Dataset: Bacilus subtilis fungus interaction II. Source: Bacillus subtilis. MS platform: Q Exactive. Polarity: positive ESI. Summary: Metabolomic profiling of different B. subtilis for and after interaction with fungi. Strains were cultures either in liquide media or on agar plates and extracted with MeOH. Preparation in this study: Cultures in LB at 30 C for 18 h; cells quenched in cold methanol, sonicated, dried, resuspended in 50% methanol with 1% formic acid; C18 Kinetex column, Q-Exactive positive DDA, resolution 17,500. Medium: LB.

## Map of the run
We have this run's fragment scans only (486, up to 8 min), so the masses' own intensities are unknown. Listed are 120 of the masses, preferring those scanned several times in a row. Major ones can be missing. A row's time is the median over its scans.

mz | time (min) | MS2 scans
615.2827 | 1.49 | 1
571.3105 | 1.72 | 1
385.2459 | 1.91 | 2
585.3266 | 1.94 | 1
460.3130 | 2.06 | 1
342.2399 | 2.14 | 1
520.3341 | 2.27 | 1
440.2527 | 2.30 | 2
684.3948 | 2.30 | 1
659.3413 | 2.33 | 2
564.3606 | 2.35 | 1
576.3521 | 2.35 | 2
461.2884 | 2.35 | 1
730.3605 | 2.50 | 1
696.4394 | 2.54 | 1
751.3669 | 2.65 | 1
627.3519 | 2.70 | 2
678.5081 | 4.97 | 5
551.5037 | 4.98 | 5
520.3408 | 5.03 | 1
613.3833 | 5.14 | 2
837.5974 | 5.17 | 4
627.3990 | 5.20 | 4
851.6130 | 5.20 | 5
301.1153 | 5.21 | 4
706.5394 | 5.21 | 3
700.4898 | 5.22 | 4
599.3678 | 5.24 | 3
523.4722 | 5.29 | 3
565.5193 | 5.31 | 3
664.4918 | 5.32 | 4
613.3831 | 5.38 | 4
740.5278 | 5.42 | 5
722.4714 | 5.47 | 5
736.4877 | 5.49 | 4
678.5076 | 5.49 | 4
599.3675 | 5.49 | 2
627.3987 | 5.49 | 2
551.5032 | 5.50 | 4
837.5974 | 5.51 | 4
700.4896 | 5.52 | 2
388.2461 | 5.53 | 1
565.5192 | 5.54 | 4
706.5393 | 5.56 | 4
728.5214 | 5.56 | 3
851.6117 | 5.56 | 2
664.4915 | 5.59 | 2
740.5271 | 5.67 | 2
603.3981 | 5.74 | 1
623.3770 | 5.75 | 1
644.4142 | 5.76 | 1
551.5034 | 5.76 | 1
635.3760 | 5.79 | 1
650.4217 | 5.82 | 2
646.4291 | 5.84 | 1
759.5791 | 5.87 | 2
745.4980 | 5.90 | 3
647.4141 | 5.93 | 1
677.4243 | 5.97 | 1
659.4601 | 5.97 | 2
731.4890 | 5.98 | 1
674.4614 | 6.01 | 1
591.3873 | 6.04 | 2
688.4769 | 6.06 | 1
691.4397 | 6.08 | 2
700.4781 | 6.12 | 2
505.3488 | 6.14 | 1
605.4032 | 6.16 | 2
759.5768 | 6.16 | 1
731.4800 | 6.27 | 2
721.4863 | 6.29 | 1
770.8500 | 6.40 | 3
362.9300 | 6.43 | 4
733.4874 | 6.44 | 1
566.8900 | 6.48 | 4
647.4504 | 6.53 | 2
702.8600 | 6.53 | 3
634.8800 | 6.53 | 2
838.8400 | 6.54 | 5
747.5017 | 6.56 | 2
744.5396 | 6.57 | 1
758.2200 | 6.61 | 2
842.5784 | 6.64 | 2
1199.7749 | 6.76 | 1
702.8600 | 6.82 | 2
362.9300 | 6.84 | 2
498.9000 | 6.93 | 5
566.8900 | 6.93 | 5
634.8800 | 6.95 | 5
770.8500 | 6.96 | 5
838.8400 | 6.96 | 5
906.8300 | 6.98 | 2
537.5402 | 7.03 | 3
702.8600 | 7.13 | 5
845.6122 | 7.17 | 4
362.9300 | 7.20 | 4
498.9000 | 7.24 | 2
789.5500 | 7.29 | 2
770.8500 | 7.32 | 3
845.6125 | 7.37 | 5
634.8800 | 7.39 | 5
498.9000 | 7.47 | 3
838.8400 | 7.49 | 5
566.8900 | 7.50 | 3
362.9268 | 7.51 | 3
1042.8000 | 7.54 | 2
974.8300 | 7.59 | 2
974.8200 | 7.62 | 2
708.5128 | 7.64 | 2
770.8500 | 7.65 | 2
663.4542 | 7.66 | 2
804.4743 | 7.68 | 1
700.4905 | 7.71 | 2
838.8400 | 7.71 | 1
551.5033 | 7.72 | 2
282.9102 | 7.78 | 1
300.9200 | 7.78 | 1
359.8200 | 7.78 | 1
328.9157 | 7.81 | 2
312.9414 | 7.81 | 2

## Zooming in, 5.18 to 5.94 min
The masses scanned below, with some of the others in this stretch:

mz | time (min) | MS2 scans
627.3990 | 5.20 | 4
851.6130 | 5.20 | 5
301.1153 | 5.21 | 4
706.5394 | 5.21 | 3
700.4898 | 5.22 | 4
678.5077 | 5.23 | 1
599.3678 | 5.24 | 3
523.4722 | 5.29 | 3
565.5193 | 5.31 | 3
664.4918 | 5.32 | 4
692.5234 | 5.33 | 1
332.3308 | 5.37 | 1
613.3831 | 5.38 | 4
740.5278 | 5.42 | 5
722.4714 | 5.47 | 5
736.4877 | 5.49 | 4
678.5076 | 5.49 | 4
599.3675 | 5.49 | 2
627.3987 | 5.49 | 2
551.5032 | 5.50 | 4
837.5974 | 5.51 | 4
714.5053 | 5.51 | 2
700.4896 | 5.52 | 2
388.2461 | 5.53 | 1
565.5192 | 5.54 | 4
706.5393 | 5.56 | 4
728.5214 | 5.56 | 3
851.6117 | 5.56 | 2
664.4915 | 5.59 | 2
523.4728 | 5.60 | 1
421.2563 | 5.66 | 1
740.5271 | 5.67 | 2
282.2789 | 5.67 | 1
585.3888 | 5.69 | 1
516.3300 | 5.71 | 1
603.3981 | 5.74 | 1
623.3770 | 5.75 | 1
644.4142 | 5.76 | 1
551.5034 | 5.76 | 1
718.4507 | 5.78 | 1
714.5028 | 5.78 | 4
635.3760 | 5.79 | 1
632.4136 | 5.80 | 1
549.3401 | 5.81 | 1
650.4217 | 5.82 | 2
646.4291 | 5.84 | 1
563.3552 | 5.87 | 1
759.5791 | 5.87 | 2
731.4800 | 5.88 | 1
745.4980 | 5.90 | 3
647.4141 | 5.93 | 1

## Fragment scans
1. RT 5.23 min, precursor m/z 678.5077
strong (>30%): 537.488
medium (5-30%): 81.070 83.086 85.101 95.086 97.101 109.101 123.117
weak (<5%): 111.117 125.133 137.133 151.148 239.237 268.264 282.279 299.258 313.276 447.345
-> Assigned ions: 537.488 C34H65O4+, 95.086 C7H11+, 81.070 C6H9+. Lipid: PE 31:0 (C36H72NO8P, [M+H]+).

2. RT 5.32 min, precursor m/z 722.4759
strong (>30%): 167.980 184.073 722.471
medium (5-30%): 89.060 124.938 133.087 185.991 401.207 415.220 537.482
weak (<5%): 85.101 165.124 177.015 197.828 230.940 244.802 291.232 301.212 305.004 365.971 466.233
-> Assigned ions: 291.232 C19H31O2+, 184.073 C5H15NO4P+, 177.015 C2H10O7P+, 85.101 C6H13+. [M+H]+ of PC 32:6, C40H68NO8P (rule-based lipid annotation).

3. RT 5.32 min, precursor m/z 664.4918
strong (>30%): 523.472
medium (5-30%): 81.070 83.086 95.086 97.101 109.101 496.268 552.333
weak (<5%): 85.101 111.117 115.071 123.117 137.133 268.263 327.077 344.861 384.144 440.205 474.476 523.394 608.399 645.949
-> Lipid: PE 30:0 (C35H70NO8P, [M+H]+).

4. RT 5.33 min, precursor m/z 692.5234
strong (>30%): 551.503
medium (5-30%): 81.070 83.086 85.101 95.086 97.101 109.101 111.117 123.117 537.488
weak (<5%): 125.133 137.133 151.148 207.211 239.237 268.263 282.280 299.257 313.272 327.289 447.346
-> Assigned ions: 551.503 C35H67O4+, 537.488 C34H65O4+. [M+H]+ of PE 32:0, C37H74NO8P (rule-based lipid annotation).

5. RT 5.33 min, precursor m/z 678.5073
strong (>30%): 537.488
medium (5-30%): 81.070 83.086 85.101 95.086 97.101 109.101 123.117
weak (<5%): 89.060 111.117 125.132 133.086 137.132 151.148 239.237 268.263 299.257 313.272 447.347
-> Peaks explained: 537.488 C34H65O4+, 109.101 C8H13+, 95.086 C7H11+, 81.070 C6H9+. phosphatidylethanolamine; PE 31:0; C36H72NO8P; [M+H]+. Sum composition; the individual chains are not resolved.

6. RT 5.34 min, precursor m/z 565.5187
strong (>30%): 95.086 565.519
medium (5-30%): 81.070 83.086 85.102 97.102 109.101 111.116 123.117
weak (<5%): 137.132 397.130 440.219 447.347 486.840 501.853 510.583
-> Fragment formulas: 109.101 C8H13+, 95.086 C7H11+, 81.070 C6H9+. Best ion formula, uncertain: C36H69O4+.

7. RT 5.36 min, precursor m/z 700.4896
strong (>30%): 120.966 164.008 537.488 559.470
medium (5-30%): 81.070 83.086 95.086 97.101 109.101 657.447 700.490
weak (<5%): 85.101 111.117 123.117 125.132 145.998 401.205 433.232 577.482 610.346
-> Elutes with scan 1, and together they fit one molecule, C36H72NO8P, as [M+H]+ there and [M+Na]+ here. So this ion is probably C36H72NNaO8P+.

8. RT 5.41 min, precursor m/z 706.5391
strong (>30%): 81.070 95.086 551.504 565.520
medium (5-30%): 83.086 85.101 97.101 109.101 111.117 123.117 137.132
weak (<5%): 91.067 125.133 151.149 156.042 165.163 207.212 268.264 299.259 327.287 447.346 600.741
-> Fragment formulas: 565.520 C36H69O4+, 551.504 C35H67O4+, 95.086 C7H11+, 81.070 C6H9+. Fragments are those of a phosphatidylethanolamine. Mass fits PE 33:0, C38H76NO8P, as [M+H]+. Sum composition; the individual chains are not resolved.

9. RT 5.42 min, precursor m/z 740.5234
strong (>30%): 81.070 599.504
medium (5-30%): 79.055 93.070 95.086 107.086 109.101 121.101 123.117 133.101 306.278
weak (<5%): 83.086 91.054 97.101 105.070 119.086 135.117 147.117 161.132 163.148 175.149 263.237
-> Assigned product ions: 599.504 C39H67O4+, 95.086 C7H11+, 81.070 C6H9+. Fragments are those of a phosphatidylethanolamine. Mass fits PE 36:4, C41H74NO8P, as [M+H]+. Sum composition; the individual chains are not resolved.

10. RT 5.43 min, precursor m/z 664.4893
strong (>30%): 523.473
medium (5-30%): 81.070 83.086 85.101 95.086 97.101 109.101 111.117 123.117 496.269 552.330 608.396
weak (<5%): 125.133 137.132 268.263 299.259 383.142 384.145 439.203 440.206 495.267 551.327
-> Peaks explained: 523.473 C33H63O4+, 95.086 C7H11+. Level 3: PE 30:0 | C35H70NO8P | [M+H]+.

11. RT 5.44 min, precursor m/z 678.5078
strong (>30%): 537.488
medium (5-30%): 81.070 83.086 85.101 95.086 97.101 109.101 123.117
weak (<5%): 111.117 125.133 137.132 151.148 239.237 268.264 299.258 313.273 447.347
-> Assigned ions: 537.488 C34H65O4+, 95.086 C7H11+. Level 3: PE 31:0 | C36H72NO8P | [M+H]+.

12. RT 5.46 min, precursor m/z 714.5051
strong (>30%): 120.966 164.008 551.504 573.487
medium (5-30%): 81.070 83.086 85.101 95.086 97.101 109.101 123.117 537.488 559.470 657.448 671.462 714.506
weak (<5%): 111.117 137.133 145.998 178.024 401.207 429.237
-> Fragment formulas: 671.462 C35H69NaO8P+, 573.487 C35H66NaO4+, 164.008 C2H8NNaO4P+, 95.086 C7H11+. Likely formula C37H74NO8P ([M+Na]+, ion C37H74NNaO8P+). Likely class: Glycerophospholipids.

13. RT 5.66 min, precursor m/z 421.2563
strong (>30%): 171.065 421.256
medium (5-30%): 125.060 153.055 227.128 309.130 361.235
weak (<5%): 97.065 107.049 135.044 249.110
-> Precursor loses C2H4O2 to 361.235. Assigned product ions: 171.065 C8H11O4+, 153.055 C8H9O3+. Likely formula C22H38O6 ([M+Na]+, ion C22H38NaO6+).

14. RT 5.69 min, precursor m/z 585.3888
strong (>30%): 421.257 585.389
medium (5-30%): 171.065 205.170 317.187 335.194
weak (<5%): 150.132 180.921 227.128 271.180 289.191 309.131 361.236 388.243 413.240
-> Best ion formula, uncertain: C32H54N2NaO6+. Another ion of the same compound would help confirm this.

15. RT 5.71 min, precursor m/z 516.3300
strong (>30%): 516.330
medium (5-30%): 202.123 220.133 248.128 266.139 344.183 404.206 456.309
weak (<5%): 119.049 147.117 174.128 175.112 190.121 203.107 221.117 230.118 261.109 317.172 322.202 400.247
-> Precursor loses C2H4O2 to 456.309. By mass alone: 174.128 C12H16N+, 147.117 C11H15+. Candidate ion formulas, none certain: C23H51NO9P+, score 0.29; C28H47NNaO6+, score 0.10.

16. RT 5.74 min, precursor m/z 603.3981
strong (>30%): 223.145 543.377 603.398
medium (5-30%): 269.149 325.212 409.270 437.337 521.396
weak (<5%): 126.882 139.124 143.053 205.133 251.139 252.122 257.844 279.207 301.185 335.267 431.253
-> Precursor loses C2H4O2 to 543.377. Fragment formulas: 543.377 C30H52N2NaO5+, 335.267 C18H36N2NaO2+, 279.207 C16H27N2O2+, 251.139 C13H19N2O3+. Best ion formula, uncertain: C32H56N2NaO7+.

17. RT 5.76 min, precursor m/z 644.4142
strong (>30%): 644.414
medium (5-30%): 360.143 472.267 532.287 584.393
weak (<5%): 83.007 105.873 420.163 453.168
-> Precursor loses C2H4O2 to 584.393. Candidate ion formulas, none certain: C30H63NO11P+, score 0.43; C35H59NNaO8+, score 0.20.

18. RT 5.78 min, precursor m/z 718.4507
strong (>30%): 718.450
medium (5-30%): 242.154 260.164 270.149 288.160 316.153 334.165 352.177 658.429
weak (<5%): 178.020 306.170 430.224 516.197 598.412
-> Precursor loses C2H4O2 to 658.429. Candidate ion formulas, none certain: C40H64NO10+, score 0.11.

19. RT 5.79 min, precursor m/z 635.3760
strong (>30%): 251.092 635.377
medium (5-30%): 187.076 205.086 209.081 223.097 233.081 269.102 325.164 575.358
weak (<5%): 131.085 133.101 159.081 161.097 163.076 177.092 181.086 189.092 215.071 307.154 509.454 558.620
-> Best ion formula, uncertain: C33H56NaO10+. This scan alone may not settle the call.

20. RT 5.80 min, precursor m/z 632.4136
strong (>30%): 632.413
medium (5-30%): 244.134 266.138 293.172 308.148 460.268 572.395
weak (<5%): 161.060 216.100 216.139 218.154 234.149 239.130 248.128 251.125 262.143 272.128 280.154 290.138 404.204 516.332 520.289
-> Fragments: 460.268 C24H39NNaO6+, 293.172 C15H26NaO4+, 266.138 C14H20NO4+, 244.134 C15H18NO2+. Best ion formula, uncertain: C34H59NNaO8+.

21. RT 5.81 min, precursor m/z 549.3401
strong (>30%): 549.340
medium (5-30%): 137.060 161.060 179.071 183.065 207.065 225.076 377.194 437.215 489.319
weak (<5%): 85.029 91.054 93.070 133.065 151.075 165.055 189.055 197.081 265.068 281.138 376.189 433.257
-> Precursor loses C2H4O2 to 489.319. By mass alone: 93.070 C7H9+, 91.054 C7H7+, 85.029 C4H5O2+. Candidate ion formulas, none certain: C29H50NaO8+, score 0.09.

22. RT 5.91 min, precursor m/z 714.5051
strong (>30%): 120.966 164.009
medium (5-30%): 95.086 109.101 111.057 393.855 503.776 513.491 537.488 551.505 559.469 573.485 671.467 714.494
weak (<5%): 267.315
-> Assigned ions: 573.485 C35H66NaO4+, 559.469 C34H64NaO4+, 164.009 C2H8NNaO4P+, 109.101 C8H13+, 95.086 C7H11+. Likely formula C37H74NO8P ([M+Na]+, ion C37H74NNaO8P+). Likely class: Glycerophospholipids.

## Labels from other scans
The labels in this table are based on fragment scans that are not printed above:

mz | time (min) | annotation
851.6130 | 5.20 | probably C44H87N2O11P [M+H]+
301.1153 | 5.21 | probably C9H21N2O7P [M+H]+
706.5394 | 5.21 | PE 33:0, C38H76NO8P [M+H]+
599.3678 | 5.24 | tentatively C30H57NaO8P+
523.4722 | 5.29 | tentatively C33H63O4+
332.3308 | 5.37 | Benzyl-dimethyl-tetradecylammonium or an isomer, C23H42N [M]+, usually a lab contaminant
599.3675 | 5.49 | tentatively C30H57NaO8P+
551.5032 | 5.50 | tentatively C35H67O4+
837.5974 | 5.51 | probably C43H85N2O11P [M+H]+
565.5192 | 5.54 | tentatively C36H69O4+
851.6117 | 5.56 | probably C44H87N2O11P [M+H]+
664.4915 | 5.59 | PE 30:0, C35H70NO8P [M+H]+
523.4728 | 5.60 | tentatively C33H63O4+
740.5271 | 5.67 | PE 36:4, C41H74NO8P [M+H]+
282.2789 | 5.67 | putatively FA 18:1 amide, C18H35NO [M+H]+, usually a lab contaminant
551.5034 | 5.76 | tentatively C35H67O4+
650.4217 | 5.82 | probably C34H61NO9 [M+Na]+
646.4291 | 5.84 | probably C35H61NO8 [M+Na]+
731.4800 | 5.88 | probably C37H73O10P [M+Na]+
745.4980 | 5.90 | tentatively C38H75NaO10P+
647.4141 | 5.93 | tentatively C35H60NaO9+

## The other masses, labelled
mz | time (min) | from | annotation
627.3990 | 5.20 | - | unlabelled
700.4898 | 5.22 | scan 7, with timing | probably [M+Na]+ of the molecule that gives 678.5077 (PE 31:0)
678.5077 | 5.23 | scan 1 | PE 31:0, C36H72NO8P [M+H]+
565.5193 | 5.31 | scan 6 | tentatively C36H69O4+
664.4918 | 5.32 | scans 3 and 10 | PE 30:0, C35H70NO8P [M+H]+
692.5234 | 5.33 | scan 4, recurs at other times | PE 32:0, C37H74NO8P [M+H]+ (perhaps background, or a peak's tail)
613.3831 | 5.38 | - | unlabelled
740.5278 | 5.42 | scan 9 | PE 36:4, C41H74NO8P [M+H]+
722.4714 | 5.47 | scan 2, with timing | PC 32:6, C40H68NO8P [M+H]+, though it may just be [M+2Na-H]+ of the molecule that gives 678.5076 (PE 31:0)
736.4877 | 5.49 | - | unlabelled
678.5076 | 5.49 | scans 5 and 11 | PE 31:0, C36H72NO8P [M+H]+
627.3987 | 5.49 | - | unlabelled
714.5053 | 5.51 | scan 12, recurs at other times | probably C37H74NO8P [M+Na]+ (perhaps background, or a peak's tail)
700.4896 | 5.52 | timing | probably [M+Na]+ of the molecule that gives 678.5076 (PE 31:0)
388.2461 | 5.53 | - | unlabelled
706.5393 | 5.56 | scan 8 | PE 33:0, C38H76NO8P [M+H]+
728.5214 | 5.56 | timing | probably [M+Na]+ of the molecule that gives 706.5393 (PE 33:0)
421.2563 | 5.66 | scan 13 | probably C22H38O6 [M+Na]+
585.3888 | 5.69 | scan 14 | tentatively C32H54N2NaO6+
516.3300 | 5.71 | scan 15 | unlabelled
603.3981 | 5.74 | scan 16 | tentatively C32H56N2NaO7+
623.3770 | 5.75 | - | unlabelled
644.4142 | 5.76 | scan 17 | unlabelled
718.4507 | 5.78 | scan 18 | unlabelled
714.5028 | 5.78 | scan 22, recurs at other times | probably C37H74NO8P [M+Na]+ (perhaps background, or a peak's tail)
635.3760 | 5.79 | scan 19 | tentatively C33H56NaO10+
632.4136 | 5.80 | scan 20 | tentatively C34H59NNaO8+
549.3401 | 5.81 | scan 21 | unlabelled
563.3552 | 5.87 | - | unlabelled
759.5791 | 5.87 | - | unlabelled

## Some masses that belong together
- At 5.23 min, 2 masses probably come from one molecule, PE 31:0 (C36H72NO8P): 678.5077 [M+H]+ and 700.4898 [M+Na]+.
- At 5.49 min, 2 masses probably come from one molecule, PE 31:0 (C36H72NO8P): 678.5076 [M+H]+ and 700.4896 [M+Na]+.
- At 5.56 min, 2 masses probably come from one molecule, PE 33:0 (C38H76NO8P): 706.5393 [M+H]+ and 728.5214 [M+Na]+.